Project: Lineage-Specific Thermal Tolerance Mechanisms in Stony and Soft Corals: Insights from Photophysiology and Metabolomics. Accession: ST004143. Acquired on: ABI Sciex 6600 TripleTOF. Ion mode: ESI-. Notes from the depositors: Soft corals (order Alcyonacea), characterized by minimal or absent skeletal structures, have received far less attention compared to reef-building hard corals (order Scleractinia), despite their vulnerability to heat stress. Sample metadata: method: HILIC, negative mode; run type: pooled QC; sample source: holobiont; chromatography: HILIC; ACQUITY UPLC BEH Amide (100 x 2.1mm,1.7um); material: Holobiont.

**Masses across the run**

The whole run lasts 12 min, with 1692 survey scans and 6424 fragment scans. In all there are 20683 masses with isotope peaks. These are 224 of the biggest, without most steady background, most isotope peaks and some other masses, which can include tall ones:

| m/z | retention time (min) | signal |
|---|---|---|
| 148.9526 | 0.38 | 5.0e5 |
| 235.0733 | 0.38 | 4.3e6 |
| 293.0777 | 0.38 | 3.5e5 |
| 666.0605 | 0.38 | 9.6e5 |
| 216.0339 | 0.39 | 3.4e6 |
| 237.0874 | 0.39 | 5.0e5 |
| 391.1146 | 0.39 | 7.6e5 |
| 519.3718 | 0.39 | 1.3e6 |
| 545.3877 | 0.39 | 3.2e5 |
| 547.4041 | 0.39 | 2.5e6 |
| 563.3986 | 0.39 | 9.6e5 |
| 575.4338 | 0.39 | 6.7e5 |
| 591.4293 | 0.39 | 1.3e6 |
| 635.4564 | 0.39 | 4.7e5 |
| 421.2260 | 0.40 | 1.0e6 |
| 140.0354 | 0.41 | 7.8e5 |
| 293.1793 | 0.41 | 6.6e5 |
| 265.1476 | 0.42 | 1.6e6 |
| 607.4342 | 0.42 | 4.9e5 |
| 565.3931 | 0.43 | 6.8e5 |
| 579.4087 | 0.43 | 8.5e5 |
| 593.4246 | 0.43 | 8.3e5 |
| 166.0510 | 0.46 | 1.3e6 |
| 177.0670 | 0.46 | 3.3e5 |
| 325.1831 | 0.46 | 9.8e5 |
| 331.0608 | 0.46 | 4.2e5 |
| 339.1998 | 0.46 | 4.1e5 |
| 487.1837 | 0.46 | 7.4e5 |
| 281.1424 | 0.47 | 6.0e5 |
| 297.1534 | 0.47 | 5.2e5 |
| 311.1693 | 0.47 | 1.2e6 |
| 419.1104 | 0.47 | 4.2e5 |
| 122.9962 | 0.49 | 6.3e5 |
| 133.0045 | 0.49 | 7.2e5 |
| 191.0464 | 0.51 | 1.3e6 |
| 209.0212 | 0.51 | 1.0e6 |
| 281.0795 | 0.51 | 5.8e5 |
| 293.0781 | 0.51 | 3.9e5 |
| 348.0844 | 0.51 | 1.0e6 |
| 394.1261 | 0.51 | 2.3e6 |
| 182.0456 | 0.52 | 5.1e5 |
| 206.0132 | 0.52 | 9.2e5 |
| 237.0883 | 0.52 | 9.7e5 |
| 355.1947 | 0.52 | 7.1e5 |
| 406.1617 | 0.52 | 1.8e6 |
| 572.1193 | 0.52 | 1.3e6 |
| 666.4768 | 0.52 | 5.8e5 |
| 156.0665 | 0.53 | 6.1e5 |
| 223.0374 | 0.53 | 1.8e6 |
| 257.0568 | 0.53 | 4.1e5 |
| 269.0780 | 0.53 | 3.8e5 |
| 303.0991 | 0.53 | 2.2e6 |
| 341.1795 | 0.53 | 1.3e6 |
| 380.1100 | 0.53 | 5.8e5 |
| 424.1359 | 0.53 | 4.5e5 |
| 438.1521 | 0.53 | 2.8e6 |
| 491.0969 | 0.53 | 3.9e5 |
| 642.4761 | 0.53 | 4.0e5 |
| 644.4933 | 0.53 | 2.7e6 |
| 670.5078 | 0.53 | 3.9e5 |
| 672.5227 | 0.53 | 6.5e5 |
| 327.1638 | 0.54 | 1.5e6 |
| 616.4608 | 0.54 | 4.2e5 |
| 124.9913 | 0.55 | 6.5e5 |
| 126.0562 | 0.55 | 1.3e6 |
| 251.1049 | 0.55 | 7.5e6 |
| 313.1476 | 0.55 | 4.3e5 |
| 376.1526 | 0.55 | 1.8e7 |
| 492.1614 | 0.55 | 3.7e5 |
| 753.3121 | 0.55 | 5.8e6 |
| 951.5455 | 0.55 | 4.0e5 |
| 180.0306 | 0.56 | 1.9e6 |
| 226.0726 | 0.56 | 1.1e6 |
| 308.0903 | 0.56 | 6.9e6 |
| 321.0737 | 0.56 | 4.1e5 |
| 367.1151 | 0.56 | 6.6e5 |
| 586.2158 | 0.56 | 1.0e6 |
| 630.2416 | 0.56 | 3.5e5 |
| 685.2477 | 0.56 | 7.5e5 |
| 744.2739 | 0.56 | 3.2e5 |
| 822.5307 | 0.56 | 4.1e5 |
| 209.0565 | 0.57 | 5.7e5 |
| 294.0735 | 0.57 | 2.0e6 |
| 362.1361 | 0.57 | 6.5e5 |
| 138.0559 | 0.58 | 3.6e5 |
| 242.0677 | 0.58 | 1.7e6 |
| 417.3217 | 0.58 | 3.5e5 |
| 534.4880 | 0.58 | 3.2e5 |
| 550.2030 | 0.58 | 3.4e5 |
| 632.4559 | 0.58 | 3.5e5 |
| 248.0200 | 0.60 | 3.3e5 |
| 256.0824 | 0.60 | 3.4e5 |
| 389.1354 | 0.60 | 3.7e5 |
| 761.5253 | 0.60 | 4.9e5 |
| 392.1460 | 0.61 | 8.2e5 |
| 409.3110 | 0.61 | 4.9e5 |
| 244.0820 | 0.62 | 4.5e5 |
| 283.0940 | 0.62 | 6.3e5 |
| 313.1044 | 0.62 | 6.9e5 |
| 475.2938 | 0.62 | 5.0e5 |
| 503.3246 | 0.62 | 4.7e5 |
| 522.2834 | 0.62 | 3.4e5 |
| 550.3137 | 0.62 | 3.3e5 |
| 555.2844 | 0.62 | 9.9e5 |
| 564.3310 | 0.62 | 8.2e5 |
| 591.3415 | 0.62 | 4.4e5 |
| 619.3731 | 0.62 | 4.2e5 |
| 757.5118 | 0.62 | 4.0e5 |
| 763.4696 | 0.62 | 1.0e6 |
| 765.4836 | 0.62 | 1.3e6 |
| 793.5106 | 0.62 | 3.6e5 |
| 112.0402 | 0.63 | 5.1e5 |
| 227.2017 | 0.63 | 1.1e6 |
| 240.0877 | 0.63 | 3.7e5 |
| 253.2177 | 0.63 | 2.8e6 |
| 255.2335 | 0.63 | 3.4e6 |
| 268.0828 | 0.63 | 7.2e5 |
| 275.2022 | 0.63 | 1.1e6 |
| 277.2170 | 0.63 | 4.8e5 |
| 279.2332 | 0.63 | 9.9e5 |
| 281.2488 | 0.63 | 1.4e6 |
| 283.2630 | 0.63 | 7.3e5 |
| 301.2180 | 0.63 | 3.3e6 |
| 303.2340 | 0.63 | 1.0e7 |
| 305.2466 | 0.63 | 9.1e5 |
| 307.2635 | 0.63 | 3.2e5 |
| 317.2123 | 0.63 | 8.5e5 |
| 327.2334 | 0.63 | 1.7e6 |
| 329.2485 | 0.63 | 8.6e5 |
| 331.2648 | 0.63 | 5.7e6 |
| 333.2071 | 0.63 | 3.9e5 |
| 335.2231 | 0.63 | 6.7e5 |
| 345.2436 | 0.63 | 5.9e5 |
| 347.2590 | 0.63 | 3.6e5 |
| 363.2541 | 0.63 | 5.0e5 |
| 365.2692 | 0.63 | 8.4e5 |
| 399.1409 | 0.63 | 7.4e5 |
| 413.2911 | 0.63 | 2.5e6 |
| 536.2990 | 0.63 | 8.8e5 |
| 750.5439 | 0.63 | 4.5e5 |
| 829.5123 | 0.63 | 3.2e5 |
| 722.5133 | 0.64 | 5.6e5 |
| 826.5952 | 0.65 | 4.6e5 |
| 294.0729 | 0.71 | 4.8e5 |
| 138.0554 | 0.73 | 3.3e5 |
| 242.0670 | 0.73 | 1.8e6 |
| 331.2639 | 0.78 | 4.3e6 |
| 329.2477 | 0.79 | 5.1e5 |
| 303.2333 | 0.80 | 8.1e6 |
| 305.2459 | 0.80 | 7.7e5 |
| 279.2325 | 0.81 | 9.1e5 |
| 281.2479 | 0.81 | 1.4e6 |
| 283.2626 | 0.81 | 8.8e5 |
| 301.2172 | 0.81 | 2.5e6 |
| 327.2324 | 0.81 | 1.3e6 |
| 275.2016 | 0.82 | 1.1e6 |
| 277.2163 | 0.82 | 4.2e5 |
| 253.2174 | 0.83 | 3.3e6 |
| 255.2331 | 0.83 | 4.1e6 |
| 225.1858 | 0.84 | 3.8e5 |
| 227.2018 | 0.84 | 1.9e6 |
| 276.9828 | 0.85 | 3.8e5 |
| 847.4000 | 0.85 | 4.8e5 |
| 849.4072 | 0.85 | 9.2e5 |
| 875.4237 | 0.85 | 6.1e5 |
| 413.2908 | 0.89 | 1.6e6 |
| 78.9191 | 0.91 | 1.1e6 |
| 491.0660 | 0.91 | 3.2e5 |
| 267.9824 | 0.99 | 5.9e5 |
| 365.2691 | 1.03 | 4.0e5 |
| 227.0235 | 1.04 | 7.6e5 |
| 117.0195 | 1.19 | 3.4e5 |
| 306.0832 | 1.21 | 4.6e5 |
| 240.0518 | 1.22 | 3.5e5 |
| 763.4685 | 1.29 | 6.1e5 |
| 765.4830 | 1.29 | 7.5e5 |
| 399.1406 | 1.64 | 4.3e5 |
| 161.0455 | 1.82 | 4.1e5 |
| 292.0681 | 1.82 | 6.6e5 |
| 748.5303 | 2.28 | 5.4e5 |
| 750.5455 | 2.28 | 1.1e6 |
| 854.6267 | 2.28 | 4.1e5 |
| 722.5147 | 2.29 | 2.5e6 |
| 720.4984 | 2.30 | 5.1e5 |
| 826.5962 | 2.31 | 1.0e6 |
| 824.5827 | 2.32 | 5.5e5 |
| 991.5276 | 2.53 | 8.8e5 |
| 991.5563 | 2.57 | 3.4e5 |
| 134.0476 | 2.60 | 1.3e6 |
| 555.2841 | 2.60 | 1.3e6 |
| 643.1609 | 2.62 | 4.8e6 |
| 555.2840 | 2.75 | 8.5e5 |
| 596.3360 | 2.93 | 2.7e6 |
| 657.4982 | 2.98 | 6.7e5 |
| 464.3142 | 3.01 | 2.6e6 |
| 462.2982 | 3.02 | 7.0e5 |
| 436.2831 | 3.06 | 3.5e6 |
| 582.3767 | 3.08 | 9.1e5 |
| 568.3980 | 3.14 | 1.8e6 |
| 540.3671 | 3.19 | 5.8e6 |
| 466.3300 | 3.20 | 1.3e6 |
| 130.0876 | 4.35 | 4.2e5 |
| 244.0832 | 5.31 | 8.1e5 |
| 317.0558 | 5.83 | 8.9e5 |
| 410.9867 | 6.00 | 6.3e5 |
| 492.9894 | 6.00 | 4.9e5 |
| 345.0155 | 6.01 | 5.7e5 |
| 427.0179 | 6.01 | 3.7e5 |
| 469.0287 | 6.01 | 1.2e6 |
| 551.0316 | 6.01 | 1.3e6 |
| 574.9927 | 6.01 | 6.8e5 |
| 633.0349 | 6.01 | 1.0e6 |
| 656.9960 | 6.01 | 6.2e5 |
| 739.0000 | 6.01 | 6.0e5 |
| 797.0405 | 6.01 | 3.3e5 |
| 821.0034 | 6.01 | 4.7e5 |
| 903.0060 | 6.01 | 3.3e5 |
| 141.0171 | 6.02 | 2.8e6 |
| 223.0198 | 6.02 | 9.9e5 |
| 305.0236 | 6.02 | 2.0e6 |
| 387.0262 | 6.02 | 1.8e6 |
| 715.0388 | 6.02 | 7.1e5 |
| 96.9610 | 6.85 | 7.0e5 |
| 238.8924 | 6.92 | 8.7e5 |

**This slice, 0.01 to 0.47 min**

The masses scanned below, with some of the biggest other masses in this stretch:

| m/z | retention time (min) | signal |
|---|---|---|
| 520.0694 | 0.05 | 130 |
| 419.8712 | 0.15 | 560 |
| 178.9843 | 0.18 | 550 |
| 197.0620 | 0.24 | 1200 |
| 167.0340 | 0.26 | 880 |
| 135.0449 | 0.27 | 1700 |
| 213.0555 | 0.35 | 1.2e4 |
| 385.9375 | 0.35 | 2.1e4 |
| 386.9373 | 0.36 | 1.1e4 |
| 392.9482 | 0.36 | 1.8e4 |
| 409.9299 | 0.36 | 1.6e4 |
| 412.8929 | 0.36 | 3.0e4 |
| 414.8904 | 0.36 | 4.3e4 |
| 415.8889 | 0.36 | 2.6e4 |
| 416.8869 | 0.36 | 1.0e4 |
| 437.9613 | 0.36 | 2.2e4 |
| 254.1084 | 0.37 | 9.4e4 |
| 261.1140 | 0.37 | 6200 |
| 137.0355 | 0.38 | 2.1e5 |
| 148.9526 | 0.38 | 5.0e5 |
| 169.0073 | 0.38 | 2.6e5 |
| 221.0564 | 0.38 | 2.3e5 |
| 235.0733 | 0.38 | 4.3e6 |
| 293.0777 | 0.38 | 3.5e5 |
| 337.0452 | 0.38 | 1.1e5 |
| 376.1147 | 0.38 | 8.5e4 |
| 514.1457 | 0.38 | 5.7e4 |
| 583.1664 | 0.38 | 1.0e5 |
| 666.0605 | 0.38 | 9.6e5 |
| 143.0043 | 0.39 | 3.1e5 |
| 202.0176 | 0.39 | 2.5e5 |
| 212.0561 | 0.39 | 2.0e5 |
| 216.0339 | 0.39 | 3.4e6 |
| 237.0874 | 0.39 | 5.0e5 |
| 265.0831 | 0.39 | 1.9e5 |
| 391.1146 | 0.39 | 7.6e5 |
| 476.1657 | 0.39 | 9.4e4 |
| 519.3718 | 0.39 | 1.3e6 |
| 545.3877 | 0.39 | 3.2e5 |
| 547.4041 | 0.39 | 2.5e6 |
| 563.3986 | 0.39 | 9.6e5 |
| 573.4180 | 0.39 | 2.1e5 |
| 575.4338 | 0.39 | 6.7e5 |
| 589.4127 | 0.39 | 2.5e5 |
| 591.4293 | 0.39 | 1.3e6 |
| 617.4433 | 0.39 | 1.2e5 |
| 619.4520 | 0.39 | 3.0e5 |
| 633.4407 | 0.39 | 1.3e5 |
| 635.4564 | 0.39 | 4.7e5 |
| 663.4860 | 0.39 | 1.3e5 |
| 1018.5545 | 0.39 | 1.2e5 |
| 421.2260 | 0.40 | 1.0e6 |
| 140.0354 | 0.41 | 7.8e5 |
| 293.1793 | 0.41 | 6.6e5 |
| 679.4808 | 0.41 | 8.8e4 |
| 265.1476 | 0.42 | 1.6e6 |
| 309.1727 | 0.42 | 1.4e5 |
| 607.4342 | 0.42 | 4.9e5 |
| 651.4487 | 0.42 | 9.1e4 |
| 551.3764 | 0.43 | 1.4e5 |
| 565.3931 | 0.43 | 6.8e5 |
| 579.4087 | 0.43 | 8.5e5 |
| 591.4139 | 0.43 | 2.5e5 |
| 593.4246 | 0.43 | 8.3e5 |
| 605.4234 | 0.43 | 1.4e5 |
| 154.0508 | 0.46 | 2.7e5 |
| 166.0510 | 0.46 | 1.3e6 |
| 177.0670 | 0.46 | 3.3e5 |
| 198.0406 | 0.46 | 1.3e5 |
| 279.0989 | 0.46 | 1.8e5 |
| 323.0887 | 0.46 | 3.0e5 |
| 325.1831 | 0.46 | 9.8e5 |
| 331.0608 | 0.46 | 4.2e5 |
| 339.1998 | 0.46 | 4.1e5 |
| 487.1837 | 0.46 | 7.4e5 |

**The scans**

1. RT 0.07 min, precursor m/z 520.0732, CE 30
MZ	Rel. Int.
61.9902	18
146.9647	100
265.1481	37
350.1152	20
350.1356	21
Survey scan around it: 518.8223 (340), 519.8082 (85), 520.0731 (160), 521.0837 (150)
Formula candidates: C14H24N3O14P2- 0.09. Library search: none.

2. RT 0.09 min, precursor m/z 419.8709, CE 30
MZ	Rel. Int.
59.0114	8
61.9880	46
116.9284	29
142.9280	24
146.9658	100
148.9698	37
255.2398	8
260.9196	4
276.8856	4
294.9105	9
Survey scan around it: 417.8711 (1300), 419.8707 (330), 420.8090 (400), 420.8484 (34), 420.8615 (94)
Reads as inorganic or metal-containing ion.

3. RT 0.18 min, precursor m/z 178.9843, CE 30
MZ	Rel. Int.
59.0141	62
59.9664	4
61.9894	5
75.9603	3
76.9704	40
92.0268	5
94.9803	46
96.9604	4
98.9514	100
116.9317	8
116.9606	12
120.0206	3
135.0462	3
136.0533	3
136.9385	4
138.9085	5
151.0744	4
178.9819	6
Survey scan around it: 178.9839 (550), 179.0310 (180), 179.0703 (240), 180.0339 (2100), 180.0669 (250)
Reads as inorganic or metal-containing ion. The spectrum may be mixed.

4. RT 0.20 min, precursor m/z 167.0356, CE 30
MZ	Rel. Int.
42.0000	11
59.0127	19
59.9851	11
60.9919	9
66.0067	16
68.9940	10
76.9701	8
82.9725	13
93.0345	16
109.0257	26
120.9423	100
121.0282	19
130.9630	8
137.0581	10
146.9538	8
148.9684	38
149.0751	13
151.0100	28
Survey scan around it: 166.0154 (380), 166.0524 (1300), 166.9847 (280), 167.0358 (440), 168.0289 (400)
Tentative composition C8H7O4-. Some main peaks are unassigned, so the spectrum may be mixed. The spectrum may be mixed.

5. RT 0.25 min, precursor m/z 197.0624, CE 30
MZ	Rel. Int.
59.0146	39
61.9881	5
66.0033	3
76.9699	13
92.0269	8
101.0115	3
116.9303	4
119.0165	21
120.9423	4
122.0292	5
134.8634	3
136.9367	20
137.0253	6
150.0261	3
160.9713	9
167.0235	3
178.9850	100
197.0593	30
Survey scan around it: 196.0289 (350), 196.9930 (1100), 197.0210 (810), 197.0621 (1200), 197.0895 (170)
C13H9O2-; most likely C13H10O2 as [M-H]-. No structure assigned. Some main peaks are unassigned, so the spectrum may be mixed. The spectrum may be mixed.

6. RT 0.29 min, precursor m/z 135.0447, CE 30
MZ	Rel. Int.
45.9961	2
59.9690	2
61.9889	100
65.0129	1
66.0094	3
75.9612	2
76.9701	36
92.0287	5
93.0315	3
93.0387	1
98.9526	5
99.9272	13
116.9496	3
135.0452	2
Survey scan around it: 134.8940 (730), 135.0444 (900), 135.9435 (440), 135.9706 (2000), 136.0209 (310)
Tentative composition C8H7O2-. This scan alone may not settle the call. Some main peaks are unassigned, so the spectrum may be mixed. The spectrum may be mixed.

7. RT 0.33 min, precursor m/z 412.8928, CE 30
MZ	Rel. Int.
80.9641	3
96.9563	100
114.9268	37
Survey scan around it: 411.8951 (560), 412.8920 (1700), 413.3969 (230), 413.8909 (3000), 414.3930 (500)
Reads as inorganic or metal-containing ion.

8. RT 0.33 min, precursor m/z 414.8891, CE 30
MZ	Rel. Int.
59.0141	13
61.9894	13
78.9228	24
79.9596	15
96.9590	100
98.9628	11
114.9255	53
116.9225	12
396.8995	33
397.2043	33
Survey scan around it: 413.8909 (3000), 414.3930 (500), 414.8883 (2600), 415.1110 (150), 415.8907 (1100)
Reads as inorganic or metal-containing ion. This scan alone may not settle the call.

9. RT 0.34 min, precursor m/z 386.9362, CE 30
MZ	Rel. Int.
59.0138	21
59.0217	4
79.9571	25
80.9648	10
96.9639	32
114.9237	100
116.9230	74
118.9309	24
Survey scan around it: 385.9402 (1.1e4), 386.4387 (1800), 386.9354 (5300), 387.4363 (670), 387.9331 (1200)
Reads as inorganic or metal-containing ion.

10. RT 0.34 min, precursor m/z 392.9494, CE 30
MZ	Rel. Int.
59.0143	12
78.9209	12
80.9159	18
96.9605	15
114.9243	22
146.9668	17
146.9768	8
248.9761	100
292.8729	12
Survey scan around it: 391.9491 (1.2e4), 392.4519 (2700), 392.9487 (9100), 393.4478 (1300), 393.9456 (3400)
Reads as inorganic or metal-containing ion.

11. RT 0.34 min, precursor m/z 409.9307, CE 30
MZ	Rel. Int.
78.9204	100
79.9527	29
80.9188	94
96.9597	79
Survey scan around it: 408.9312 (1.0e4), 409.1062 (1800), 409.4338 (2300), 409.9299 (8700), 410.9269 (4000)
Reads as inorganic or metal-containing ion.

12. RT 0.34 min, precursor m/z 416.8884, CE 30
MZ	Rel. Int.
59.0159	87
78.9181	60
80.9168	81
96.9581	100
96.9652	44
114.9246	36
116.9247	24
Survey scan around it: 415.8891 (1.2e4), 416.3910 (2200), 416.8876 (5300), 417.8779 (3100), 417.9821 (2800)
Reads as inorganic or metal-containing ion. This scan alone may not settle the call.

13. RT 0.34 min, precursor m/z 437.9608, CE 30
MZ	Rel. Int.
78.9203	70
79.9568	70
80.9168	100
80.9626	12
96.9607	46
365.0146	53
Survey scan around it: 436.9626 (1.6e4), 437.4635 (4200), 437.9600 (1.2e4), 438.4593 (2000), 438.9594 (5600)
Reads as inorganic or metal-containing ion.

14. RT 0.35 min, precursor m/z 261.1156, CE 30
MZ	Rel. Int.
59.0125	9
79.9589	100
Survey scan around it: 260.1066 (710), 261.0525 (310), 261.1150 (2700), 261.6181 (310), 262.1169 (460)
Tentative composition C12H21O4S-. Another ion of the same compound would help confirm this. Some main peaks are unassigned, so the spectrum may be mixed.

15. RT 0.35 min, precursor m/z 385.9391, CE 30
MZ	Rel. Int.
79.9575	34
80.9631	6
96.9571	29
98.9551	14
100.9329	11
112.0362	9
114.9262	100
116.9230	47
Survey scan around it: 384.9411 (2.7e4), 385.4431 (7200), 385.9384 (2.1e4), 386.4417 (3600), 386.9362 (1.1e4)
Reads as inorganic or metal-containing ion.

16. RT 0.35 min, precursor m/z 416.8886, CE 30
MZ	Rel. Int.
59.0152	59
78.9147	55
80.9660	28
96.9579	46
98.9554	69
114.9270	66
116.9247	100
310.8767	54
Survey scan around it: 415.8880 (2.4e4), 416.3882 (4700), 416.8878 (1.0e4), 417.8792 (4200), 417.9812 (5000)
Reads as inorganic or metal-containing ion.

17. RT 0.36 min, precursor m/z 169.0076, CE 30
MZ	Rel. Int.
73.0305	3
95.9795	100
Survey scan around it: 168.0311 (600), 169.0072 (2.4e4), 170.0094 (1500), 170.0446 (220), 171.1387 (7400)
Tentative composition C6H5N2O2S-.

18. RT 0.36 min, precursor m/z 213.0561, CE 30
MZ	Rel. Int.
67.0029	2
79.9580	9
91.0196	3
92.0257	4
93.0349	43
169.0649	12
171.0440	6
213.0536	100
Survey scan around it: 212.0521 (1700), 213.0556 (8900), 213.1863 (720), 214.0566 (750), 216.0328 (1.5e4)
[M-H]- of C13H10O3; a weak lead is 4,4'-Dihydroxybenzophenone, O=C(c1ccc(O)cc1)c1ccc(O)cc1 or something close to it. Class: Benzene and substituted derivatives.
Ranked candidates for C13H10O3 [M-H]-: 4,4'-Dihydroxybenzophenone, O=C(c1ccc(O)cc1)c1ccc(O)cc1: 0.37; (3-hydroxyphenyl)-(4-hydroxyphenyl)methanone, O=C(c1ccc(O)cc1)c1cccc(O)c1: 0.25; other: 0.38
Peak assignments: 93.0349 C6H5O-; 169.0649 C12H9O- (loss of CO2); 171.0440 C11H7O2- (loss of C2H2O); 213.0536 precursor

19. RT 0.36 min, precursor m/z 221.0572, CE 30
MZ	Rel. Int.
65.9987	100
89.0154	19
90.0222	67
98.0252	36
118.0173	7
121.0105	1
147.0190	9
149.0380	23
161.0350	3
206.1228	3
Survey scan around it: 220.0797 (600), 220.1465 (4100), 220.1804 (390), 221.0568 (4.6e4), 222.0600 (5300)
The ion is C10H9N2O4-. Class: Carboxylic acids and derivatives.
Peak assignments: 65.9987 C3NO-; 98.0252 C4H4NO2-

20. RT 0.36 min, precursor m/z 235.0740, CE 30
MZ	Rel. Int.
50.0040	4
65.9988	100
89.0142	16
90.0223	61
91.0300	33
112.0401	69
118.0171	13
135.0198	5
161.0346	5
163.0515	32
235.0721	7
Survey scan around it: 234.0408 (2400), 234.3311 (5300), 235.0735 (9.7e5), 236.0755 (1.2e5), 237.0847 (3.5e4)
[M-H]- of C11H12N2O4, probably diethyl (E)-2,4-dicyanopent-2-enedioate, CCOC(=O)C(C#N)=CC(C#N)C(=O)OCC. Class: Carboxylic acids and derivatives.
Ranked candidates for C11H12N2O4 [M-H]-: diethyl (E)-2,4-dicyanopent-2-enedioate, CCOC(=O)C(C#N)=CC(C#N)C(=O)OCC: 0.73; other: 0.27
Peak assignments: 50.0040 C3N-; 65.9988 C3NO-; 91.0300 C5H3N2-; 112.0401 C5H6NO2- (*C(C#N)C(=O)OCC); 161.0346 C8H5N2O2- (loss of C3H6O2); 163.0515 C8H7N2O2- (loss of C3H4O2); 235.0721 precursor

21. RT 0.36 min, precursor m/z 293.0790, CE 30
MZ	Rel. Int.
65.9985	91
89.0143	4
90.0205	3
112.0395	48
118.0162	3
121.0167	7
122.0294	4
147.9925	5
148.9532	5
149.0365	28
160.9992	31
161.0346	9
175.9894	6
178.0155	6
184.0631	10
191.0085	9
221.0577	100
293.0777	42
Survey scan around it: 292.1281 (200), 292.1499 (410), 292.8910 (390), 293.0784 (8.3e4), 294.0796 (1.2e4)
C13H13N2O6-; most likely C13H14N2O6 as [M-H]-. No structure assigned.
Ranked candidates for C13H14N2O6 [M-H]-: CCOC(=O)C(C#N)(C=C(C#N)C(=O)OC)C(=O)OCC (in silico): 0.15; other: 0.85
Peak assignments: 65.9985 C3NO-; 112.0395 C5H6NO2-; 149.0365 C7H5N2O2-; 161.0346 C8H5N2O2-; 221.0577 C10H9N2O4- (loss of C3H4O2); 293.0777 precursor

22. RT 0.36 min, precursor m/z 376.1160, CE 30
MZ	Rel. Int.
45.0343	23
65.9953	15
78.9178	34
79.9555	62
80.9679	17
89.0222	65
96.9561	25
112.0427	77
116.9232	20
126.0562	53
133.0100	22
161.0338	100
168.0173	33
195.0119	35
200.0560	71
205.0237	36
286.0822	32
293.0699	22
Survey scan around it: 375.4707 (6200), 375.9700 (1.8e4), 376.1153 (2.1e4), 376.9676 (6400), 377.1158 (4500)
Low-mass fragments fit 45.0343 C2H5O-. Formula candidates: C15H20F2N3O4S- 0.46. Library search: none. The spectrum may be mixed.

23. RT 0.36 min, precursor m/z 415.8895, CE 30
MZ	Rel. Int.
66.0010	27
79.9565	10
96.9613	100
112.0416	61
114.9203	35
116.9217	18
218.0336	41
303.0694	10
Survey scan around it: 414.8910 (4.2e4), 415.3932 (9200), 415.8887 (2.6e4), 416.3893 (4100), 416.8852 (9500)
Reads as inorganic or metal-containing ion.

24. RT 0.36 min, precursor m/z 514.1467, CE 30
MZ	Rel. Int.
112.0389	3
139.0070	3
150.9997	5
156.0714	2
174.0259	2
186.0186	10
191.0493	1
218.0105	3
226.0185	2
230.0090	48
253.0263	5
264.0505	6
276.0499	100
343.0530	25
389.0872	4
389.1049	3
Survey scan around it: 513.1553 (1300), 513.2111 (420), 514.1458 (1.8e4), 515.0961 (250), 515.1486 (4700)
Formula candidates: C24H24N3O10- 0.15. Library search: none.

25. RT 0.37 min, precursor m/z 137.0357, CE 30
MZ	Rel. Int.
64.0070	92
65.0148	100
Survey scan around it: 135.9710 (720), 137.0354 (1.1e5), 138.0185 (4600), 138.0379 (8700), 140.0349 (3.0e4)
C6H5N2O2-; most likely C6H6N2O2 as [M-H]-. No structure assigned.
Ranked candidates for C6H6N2O2 [M-H]-: ethyl 2,2-dicyanoacetate, CCOC(=O)C(C#N)C#N: 0.31; 5-ethoxy-1,3-oxazole-4-carbonitrile, CCOc1ocnc1C#N: 0.03; other: 0.66
Peak assignments: 65.0148 C3HN2- (loss of C3H4O2)

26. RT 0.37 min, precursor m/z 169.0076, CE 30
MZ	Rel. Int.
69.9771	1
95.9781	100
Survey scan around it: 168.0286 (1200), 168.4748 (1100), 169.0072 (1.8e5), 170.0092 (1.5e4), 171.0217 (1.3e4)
Tentative composition C6H5N2O2S-.

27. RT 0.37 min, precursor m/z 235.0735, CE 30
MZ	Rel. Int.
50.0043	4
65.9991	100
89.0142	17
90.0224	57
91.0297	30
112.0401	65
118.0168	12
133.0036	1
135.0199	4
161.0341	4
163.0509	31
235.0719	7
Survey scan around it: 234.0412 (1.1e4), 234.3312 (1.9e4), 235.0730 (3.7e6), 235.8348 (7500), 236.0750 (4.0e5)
[M-H]- of C11H12N2O4, probably diethyl (E)-2,4-dicyanopent-2-enedioate, CCOC(=O)C(C#N)=CC(C#N)C(=O)OCC.
Ranked candidates for C11H12N2O4 [M-H]-: diethyl (E)-2,4-dicyanopent-2-enedioate, CCOC(=O)C(C#N)=CC(C#N)C(=O)OCC: 0.73; other: 0.27
Peak assignments: 50.0043 C3N-; 65.9991 C3NO-; 91.0297 C5H3N2-; 112.0401 C5H6NO2- (*C(C#N)C(=O)OCC); 161.0341 C8H5N2O2- (loss of C3H6O2); 163.0509 C8H7N2O2- (loss of C3H4O2); 235.0719 precursor

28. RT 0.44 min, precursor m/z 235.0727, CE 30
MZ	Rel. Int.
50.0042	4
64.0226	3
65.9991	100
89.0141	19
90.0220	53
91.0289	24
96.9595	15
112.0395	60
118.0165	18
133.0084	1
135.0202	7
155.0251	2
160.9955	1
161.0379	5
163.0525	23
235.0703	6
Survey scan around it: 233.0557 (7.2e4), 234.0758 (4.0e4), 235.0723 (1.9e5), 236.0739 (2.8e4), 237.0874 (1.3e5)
Tentative composition C11H11N2O4-.
Peak assignments: 50.0042 C3N-; 65.9991 C3NO-; 91.0289 C5H3N2-; 112.0395 C5H6NO2-; 235.0703 precursor

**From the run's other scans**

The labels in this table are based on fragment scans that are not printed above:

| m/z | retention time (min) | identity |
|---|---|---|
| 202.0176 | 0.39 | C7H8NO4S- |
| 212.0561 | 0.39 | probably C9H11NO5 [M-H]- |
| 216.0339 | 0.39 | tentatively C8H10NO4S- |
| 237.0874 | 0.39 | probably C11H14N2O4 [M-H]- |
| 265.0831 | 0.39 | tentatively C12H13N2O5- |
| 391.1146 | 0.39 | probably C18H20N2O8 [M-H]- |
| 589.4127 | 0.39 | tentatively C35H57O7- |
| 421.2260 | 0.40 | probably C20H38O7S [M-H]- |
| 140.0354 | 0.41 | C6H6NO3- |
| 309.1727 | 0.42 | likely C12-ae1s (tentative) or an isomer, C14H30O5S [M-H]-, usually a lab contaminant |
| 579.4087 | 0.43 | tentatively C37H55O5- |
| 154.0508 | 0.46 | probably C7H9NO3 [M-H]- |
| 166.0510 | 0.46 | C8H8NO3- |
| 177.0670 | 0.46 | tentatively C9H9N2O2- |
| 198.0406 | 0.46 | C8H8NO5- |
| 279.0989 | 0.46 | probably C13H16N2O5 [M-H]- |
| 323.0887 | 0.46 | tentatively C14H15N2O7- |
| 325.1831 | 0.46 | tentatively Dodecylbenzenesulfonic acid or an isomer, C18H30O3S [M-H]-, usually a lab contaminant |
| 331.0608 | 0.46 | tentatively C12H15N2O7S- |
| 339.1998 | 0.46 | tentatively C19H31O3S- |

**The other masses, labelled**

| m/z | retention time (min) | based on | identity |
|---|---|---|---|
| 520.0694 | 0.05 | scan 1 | not assigned |
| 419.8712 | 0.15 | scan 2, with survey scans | probably an isotope peak of 417.8728 |
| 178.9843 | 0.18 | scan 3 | probably an inorganic or metal-containing ion |
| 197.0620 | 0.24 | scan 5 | probably C13H10O2 [M-H]- (the spectrum may be mixed) |
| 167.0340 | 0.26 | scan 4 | tentatively C8H7O4- (the spectrum may be mixed) |
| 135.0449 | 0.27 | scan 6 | tentatively C8H7O2- (the spectrum may be mixed) |
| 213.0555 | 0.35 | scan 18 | tentatively 4,4'-Dihydroxybenzophenone or an isomer, C13H10O3 [M-H]-, usually a lab contaminant |
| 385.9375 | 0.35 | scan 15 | probably an inorganic or metal-containing ion |
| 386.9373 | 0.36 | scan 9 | probably an inorganic or metal-containing ion |
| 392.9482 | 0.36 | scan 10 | probably an inorganic or metal-containing ion |
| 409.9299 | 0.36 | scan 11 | probably an inorganic or metal-containing ion |
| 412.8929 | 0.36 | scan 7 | probably an inorganic or metal-containing ion |
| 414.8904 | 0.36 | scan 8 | probably an inorganic or metal-containing ion |
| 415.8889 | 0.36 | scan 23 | probably an inorganic or metal-containing ion |
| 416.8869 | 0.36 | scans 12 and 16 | probably an inorganic or metal-containing ion |
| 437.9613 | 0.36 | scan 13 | probably an inorganic or metal-containing ion |
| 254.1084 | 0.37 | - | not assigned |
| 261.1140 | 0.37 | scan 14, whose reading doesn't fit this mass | not assigned |
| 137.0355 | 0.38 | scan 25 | probably C6H6N2O2 [M-H]- |
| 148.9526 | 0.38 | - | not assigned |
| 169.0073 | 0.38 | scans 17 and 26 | tentatively C6H5N2O2S- |
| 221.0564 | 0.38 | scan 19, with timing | C10H9N2O4-, probably an in-source fragment of the molecule that gives 293.0777 (C13H14N2O6) |
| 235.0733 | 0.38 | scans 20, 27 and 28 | likely diethyl (E)-2,4-dicyanopent-2-enedioate, C11H12N2O4 [M-H]- |
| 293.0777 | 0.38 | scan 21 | probably C13H14N2O6 [M-H]- |
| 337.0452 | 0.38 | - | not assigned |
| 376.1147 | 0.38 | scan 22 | not assigned |
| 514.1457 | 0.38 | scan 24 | not assigned |
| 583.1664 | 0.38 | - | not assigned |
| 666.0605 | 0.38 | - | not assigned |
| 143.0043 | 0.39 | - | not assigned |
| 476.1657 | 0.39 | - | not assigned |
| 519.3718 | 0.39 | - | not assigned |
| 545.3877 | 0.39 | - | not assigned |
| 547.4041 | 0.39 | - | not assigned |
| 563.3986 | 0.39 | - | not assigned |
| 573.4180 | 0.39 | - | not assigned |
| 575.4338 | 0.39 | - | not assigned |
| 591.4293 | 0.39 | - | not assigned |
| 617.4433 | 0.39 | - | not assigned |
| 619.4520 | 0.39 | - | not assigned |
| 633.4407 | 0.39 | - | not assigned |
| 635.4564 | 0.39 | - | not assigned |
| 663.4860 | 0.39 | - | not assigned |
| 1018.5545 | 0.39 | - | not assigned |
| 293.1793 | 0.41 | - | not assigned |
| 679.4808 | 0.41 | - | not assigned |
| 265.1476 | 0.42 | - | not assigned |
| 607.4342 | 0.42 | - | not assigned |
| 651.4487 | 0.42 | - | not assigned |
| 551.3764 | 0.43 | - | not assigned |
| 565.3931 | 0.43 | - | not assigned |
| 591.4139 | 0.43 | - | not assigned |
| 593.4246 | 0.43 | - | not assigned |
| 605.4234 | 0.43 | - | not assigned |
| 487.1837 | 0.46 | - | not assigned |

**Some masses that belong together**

- At 0.38 min, 2 masses probably come from one molecule, C13H14N2O6: 293.0777 [M-H]- and 221.0564 fragment.